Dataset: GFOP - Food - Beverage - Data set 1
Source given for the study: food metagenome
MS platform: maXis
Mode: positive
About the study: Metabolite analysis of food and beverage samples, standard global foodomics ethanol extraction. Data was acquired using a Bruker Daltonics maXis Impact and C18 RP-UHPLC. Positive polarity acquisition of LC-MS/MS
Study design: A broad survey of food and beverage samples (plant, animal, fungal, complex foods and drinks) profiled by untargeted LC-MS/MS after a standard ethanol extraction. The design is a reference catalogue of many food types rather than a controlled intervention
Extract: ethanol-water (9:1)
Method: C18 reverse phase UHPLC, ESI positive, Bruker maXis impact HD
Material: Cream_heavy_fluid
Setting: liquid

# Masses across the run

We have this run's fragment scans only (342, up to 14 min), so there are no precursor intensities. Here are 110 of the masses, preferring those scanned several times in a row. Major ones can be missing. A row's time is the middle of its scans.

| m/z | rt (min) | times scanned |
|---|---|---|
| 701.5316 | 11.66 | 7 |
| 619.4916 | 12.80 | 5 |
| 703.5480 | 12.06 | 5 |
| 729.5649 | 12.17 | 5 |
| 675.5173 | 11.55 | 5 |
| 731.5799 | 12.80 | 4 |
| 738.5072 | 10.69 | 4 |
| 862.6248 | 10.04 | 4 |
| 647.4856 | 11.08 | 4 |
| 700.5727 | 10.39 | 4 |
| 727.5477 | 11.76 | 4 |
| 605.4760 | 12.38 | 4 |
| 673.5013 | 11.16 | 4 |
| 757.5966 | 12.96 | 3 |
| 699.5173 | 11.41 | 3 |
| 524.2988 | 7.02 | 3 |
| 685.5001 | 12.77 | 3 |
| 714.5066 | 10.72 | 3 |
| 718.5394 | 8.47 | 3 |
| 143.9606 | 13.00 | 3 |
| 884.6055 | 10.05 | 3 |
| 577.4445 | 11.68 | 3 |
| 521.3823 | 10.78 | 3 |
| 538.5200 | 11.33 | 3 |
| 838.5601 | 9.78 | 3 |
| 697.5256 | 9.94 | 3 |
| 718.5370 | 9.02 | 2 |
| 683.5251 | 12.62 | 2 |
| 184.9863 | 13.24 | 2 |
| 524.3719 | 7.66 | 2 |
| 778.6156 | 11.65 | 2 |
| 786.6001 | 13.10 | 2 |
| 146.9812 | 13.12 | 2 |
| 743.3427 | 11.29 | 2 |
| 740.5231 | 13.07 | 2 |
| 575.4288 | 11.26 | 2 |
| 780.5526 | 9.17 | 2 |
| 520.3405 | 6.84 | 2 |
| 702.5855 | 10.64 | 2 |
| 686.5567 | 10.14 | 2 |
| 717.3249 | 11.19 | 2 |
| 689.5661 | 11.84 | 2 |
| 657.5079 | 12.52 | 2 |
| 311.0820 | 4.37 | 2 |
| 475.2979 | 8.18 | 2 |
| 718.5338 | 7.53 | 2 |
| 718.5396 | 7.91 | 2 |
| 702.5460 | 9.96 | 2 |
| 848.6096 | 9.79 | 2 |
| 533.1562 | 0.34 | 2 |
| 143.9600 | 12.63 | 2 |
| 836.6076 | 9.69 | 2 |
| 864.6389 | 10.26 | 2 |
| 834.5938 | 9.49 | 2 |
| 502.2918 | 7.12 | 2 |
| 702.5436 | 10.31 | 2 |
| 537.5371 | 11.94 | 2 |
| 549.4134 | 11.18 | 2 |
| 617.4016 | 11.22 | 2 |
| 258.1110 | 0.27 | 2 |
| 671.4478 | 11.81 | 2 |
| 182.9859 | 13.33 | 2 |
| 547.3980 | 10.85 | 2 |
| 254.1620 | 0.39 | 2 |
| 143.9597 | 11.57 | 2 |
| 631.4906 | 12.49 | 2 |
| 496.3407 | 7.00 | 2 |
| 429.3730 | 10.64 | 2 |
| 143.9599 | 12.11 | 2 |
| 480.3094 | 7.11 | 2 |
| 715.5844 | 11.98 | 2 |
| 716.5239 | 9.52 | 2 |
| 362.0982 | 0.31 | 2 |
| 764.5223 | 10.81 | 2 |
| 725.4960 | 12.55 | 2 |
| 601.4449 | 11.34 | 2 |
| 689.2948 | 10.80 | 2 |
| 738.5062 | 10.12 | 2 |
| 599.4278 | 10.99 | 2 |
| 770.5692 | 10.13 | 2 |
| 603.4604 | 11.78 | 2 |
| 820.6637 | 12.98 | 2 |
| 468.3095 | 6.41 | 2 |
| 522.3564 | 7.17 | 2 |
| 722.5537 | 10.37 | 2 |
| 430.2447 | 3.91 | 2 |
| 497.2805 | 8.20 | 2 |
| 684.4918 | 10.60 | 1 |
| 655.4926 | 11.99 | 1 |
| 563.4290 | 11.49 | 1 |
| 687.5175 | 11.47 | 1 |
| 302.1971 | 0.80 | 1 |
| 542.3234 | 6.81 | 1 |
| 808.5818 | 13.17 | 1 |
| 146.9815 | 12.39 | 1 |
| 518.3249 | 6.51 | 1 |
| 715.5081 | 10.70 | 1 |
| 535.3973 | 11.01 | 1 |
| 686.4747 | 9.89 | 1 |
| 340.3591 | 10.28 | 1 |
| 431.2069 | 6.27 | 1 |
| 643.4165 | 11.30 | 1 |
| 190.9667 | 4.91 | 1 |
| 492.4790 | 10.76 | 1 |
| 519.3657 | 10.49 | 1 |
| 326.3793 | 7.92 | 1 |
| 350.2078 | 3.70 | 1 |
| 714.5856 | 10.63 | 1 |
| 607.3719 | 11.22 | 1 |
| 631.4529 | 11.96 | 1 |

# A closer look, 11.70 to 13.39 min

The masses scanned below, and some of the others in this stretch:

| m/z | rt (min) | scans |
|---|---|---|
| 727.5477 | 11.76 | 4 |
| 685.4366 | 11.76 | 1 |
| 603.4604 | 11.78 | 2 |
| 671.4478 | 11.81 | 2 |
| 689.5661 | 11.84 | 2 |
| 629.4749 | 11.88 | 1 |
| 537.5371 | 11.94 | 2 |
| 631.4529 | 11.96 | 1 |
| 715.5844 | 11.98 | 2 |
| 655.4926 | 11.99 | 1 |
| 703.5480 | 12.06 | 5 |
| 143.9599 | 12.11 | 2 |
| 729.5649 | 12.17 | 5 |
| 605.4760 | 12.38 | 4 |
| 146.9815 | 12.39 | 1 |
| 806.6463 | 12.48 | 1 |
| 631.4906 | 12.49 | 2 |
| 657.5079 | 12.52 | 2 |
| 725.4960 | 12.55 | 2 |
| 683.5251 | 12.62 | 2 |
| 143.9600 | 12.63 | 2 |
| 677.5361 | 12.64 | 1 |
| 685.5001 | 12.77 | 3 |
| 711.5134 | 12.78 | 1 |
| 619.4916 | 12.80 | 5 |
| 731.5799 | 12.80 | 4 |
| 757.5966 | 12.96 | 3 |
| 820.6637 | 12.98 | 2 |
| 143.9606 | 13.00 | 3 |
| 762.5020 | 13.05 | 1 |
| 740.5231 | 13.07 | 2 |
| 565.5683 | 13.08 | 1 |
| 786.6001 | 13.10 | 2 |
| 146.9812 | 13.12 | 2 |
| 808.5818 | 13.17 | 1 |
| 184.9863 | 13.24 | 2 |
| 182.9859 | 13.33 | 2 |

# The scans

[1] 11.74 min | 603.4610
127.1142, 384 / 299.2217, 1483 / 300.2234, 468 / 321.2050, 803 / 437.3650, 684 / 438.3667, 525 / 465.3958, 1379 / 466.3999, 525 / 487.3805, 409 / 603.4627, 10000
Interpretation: Ion formula probably C35H64NaO6+.
Peak assignments: 299.2217 = C15H32NaO4+; 321.2050 = C17H30NaO4+; 487.3805 = C29H52NaO4+; 603.4627 = C35H64NaO6+ (precursor)

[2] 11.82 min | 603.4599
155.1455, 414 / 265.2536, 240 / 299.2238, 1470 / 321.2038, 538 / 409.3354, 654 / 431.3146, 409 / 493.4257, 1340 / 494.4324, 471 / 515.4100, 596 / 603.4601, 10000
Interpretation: Ion formula probably C35H64NaO6+.
Peak assignments: 265.2536 = C18H33O+; 299.2238 = C17H31O4+; 321.2038 = C17H30NaO4+; 409.3354 = C25H45O4+; 431.3146 = C25H44NaO4+; 603.4601 = C35H64NaO6+ (precursor)

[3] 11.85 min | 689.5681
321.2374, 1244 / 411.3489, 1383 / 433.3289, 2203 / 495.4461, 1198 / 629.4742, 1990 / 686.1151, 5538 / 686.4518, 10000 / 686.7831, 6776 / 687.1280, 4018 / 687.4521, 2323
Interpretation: Ion formula C41H78NaO6+; adduct and structure open. Much of the strong signal is not assigned to this ion.

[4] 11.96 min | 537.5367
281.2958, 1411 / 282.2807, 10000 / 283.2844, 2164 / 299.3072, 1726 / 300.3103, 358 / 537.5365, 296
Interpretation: Tentatively N-[2-(hexadecanoylamino)ethyl]hexadecanamide, CCCCCCCCCCCCCCCC(=O)NCCNC(=O)CCCCCCCCCCCCCCC or a related isomer (C34H68N2O2, [M+H]+). (p = 0.68). Likely class: Fatty Acyls.
Peak assignments: 281.2958 = C18H37N2+; 282.2807 = C18H36NO+; 299.3072 = C18H39N2O+; 537.5365 = C34H69N2O2+ (precursor)

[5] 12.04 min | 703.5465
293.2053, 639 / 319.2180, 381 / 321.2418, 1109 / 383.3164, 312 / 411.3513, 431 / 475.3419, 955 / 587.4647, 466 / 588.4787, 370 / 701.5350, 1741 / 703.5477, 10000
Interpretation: Formula candidates: C38H75N2O9+, score 0.24.

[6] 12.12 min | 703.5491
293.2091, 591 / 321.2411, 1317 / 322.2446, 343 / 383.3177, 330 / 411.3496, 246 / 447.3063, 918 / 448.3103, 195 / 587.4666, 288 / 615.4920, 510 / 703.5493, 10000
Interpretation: Ion formula probably C41H76NaO7+.
Peak assignments: 293.2091 = C16H30NaO3+; 321.2411 = C18H34NaO3+; 383.3177 = C23H43O4+; 411.3496 = C25H47O4+; 587.4666 = C35H64NaO5+; 703.5493 = C41H76NaO7+ (precursor)

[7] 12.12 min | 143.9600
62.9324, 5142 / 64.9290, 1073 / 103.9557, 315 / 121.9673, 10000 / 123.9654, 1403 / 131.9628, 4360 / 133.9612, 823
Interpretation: Likely inorganic or metal-containing ion. (p = 0.80)

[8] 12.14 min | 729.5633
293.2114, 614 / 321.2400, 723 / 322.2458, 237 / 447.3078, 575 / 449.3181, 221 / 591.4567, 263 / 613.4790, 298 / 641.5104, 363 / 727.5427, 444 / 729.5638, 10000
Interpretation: Ion formula probably C43H78NaO7+. This scan alone may not settle the call.

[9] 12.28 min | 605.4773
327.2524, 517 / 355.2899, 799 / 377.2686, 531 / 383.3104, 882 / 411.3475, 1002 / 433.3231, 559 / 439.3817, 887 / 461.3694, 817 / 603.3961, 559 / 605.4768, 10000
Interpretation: Ion formula C35H66NaO6+; adduct and structure open. This scan alone may not settle the call.

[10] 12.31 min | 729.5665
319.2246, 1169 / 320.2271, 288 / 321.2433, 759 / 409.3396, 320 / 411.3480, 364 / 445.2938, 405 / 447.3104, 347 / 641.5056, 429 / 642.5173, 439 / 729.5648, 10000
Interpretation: Ion formula probably C43H78NaO7+.
Peak assignments: 319.2246 = C18H32NaO3+; 445.2938 = C25H42NaO5+; 447.3104 = C25H44NaO5+; 729.5648 = C43H78NaO7+ (precursor)

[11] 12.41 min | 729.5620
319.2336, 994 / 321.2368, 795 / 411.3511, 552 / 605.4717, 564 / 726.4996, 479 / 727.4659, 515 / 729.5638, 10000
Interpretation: Ion formula probably C43H78NaO7+. This scan alone may not settle the call.

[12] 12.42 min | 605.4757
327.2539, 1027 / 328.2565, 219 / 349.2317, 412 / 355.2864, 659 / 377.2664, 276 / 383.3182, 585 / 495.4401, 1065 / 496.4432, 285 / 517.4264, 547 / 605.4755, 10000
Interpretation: Ion formula probably C35H66NaO6+.
Peak assignments: 355.2864 = C21H39O4+; 377.2664 = C21H38NaO4+; 383.3182 = C23H43O4+; 495.4401 = C29H60NaO4+; 605.4755 = C35H66NaO6+ (precursor)

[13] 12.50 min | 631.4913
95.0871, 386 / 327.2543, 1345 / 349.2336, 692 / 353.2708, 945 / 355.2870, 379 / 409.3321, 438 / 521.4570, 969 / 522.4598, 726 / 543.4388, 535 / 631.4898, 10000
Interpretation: Formula candidates: C34H67N2O8+, score 0.36.

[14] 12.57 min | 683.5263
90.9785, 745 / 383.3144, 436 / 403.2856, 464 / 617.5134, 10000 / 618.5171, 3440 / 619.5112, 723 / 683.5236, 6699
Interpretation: Likely inorganic or metal-containing ion. (p = 0.80)

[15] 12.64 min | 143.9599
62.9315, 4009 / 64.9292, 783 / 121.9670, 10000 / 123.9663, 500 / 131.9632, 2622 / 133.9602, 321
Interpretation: Likely inorganic or metal-containing ion. (p = 0.80)

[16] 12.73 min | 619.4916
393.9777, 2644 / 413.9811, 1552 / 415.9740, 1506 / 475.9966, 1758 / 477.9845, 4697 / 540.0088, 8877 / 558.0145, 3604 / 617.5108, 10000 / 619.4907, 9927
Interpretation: Ion formula C36H68NaO6+; adduct and structure open. This scan alone may not settle the call. Much of the strong signal is not assigned to this ion.

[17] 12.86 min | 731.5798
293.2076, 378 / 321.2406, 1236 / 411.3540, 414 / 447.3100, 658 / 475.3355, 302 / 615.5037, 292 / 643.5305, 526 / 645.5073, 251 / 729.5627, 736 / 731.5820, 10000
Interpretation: Formula candidates: C40H79N2O9+, score 0.41.

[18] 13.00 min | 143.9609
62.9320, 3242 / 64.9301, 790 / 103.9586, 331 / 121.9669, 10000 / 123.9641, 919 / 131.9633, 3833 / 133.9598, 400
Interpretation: Likely inorganic or metal-containing ion. (p = 0.80)

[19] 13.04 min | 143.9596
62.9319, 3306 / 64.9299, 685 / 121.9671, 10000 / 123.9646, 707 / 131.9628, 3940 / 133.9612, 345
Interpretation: Likely inorganic or metal-containing ion. (p = 0.80)

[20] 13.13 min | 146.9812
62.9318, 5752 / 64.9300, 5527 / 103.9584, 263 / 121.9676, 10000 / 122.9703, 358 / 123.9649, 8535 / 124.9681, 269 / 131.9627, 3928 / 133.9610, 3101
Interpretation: Likely inorganic or metal-containing ion. (p = 0.80)

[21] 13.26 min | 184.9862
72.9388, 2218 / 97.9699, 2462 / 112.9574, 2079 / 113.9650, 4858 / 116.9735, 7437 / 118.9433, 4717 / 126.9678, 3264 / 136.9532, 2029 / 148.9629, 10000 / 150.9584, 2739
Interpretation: Likely inorganic or metal-containing ion. (p = 0.80)

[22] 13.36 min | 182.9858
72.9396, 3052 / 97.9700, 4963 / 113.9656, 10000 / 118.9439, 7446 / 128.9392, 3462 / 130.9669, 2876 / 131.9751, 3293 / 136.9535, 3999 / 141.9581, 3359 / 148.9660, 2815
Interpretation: Likely inorganic or metal-containing ion. (p = 0.80)

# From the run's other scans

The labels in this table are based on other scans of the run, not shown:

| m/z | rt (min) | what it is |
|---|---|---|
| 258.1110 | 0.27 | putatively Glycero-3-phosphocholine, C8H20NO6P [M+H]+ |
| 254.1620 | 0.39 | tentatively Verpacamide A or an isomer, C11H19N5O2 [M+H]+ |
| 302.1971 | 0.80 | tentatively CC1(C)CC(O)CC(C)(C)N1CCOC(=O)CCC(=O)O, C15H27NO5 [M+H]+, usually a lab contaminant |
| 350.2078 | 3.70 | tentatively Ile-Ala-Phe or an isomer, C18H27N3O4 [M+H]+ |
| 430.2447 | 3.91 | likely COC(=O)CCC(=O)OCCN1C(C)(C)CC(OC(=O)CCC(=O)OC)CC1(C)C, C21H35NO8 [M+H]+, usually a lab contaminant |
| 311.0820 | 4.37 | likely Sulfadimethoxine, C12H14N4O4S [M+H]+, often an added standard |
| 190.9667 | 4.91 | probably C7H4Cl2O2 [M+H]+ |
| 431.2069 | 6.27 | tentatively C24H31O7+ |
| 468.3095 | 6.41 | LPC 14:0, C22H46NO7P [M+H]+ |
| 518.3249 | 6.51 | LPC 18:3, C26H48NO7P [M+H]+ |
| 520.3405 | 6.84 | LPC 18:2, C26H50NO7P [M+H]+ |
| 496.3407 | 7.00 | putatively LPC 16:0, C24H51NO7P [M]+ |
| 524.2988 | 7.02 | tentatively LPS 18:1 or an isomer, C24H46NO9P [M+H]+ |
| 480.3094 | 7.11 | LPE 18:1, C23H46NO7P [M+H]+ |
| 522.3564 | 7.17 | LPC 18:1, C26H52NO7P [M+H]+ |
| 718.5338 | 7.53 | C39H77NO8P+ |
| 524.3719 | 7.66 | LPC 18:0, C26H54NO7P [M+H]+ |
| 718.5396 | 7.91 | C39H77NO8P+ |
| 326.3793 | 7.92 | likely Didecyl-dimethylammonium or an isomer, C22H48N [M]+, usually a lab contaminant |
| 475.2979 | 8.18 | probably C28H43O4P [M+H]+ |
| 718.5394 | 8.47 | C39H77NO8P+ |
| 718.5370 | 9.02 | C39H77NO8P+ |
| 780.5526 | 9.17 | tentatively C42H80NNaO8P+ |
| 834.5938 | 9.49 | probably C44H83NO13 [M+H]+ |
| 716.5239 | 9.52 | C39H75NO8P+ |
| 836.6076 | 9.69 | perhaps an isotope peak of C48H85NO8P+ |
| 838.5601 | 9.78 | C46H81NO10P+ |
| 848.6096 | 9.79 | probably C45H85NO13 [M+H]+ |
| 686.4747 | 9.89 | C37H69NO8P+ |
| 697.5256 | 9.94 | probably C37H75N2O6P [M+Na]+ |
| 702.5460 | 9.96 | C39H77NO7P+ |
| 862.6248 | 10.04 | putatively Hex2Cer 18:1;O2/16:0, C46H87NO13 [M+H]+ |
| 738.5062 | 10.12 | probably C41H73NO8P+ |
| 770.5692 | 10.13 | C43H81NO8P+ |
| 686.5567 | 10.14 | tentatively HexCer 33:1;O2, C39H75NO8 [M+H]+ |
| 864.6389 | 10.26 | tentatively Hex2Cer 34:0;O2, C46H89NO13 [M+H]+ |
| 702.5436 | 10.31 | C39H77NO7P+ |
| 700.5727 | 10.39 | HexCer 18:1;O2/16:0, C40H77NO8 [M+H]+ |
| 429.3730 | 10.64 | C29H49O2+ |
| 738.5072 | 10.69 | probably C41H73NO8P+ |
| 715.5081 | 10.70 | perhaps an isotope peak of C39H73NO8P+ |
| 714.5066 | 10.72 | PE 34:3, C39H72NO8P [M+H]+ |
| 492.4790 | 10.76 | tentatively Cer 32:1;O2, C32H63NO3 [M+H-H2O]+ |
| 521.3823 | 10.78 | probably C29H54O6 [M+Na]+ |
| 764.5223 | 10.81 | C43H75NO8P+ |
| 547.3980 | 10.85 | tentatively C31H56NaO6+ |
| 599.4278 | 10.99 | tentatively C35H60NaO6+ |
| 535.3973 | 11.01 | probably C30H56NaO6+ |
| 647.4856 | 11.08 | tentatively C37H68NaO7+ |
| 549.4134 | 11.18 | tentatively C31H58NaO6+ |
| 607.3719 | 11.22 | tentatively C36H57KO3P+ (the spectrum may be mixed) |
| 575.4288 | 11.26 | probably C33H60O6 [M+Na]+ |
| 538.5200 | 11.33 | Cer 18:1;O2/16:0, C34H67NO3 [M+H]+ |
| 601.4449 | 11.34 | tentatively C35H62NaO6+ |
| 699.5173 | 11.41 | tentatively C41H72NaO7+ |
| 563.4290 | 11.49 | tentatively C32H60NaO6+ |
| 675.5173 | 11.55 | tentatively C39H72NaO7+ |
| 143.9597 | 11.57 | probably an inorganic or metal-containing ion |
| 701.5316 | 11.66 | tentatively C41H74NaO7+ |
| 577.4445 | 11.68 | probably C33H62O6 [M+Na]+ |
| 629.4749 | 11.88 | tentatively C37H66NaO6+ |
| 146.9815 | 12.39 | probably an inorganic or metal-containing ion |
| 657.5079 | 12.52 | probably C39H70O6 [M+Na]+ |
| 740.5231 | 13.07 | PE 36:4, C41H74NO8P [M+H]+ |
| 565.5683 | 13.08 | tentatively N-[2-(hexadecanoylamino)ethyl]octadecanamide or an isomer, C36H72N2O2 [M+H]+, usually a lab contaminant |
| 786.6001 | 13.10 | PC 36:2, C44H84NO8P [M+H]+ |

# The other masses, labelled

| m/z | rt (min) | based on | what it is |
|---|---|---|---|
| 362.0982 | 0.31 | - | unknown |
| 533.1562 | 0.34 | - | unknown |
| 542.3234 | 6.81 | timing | probably [M+Na]+ of the molecule that gives 520.3405 (LPC 18:2) |
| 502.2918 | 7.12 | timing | probably [M+Na]+ of the molecule that gives 480.3094 (LPE 18:1) |
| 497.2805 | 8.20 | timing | probably [M+Na]+ of the molecule that gives 475.2979 (C28H43O4P) |
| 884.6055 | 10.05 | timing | probably [M+Na]+ of the molecule that gives 862.6248 (putatively Hex2Cer 18:1;O2/16:0) |
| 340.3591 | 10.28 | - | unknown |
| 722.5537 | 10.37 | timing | probably [M+Na]+ of the molecule that gives 700.5727 (HexCer 18:1;O2/16:0) |
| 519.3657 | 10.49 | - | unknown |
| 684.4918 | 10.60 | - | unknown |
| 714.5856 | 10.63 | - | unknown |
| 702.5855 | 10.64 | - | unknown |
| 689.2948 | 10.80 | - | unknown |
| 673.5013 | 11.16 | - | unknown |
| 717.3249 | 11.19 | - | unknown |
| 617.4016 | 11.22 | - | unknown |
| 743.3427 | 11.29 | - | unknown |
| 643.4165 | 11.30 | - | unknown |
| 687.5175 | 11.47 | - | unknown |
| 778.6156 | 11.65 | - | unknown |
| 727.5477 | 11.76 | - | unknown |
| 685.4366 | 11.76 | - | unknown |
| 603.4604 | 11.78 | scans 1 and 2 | tentatively C35H64NaO6+ |
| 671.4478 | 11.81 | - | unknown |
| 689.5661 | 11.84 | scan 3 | probably C41H78NaO6+ (the spectrum may be mixed) |
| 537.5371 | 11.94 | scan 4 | tentatively N-[2-(hexadecanoylamino)ethyl]hexadecanamide or an isomer, C34H68N2O2 [M+H]+, usually a lab contaminant |
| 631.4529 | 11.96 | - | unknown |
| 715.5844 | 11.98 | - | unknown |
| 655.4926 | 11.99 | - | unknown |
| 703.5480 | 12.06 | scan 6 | tentatively C41H76NaO7+ |
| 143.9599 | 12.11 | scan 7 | probably an inorganic or metal-containing ion |
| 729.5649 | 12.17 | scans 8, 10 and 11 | tentatively C43H78NaO7+ |
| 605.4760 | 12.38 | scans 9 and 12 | probably C35H66NaO6+ |
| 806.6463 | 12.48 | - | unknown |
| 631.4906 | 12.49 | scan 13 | unknown |
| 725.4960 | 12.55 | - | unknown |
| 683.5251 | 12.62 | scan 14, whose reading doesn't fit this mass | unknown |
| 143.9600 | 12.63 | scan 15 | probably an inorganic or metal-containing ion |
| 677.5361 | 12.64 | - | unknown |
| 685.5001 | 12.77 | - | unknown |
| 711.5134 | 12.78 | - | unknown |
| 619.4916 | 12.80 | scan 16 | probably C36H68NaO6+ (the spectrum may be mixed) |
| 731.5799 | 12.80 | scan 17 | unknown |
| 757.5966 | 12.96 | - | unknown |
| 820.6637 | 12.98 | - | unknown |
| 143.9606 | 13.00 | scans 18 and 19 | probably an inorganic or metal-containing ion |
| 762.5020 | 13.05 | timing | probably [M+Na]+ of the molecule that gives 740.5231 (PE 36:4) |
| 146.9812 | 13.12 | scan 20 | probably an inorganic or metal-containing ion |
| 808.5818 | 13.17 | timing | probably [M+Na]+ of the molecule that gives 786.6001 (PC 36:2) |
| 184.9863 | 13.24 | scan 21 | probably an inorganic or metal-containing ion |
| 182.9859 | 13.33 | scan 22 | probably an inorganic or metal-containing ion |

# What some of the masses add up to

- At 6.84 min, 2 masses probably come from one molecule, LPC 18:2 (C26H50NO7P): 520.3405 [M+H]+ and 542.3234 [M+Na]+.
- At 7.11 min, 2 masses probably come from one molecule, LPE 18:1 (C23H46NO7P): 480.3094 [M+H]+ and 502.2918 [M+Na]+.
- At 8.18 min, 2 masses probably come from one molecule, C28H43O4P: 475.2979 [M+H]+ and 497.2805 [M+Na]+.
- At 10.04 min, 2 masses probably come from one molecule, putatively Hex2Cer 18:1;O2/16:0 (C46H87NO13): 862.6248 [M+H]+ and 884.6055 [M+Na]+.
- At 10.39 min, 2 masses probably come from one molecule, HexCer 18:1;O2/16:0 (C40H77NO8): 700.5727 [M+H]+ and 722.5537 [M+Na]+.
- At 13.07 min, 2 masses probably come from one molecule, PE 36:4 (C41H74NO8P): 740.5231 [M+H]+ and 762.5020 [M+Na]+.
- At 13.10 min, 2 masses probably come from one molecule, PC 36:2 (C44H84NO8P): 786.6001 [M+H]+ and 808.5818 [M+Na]+.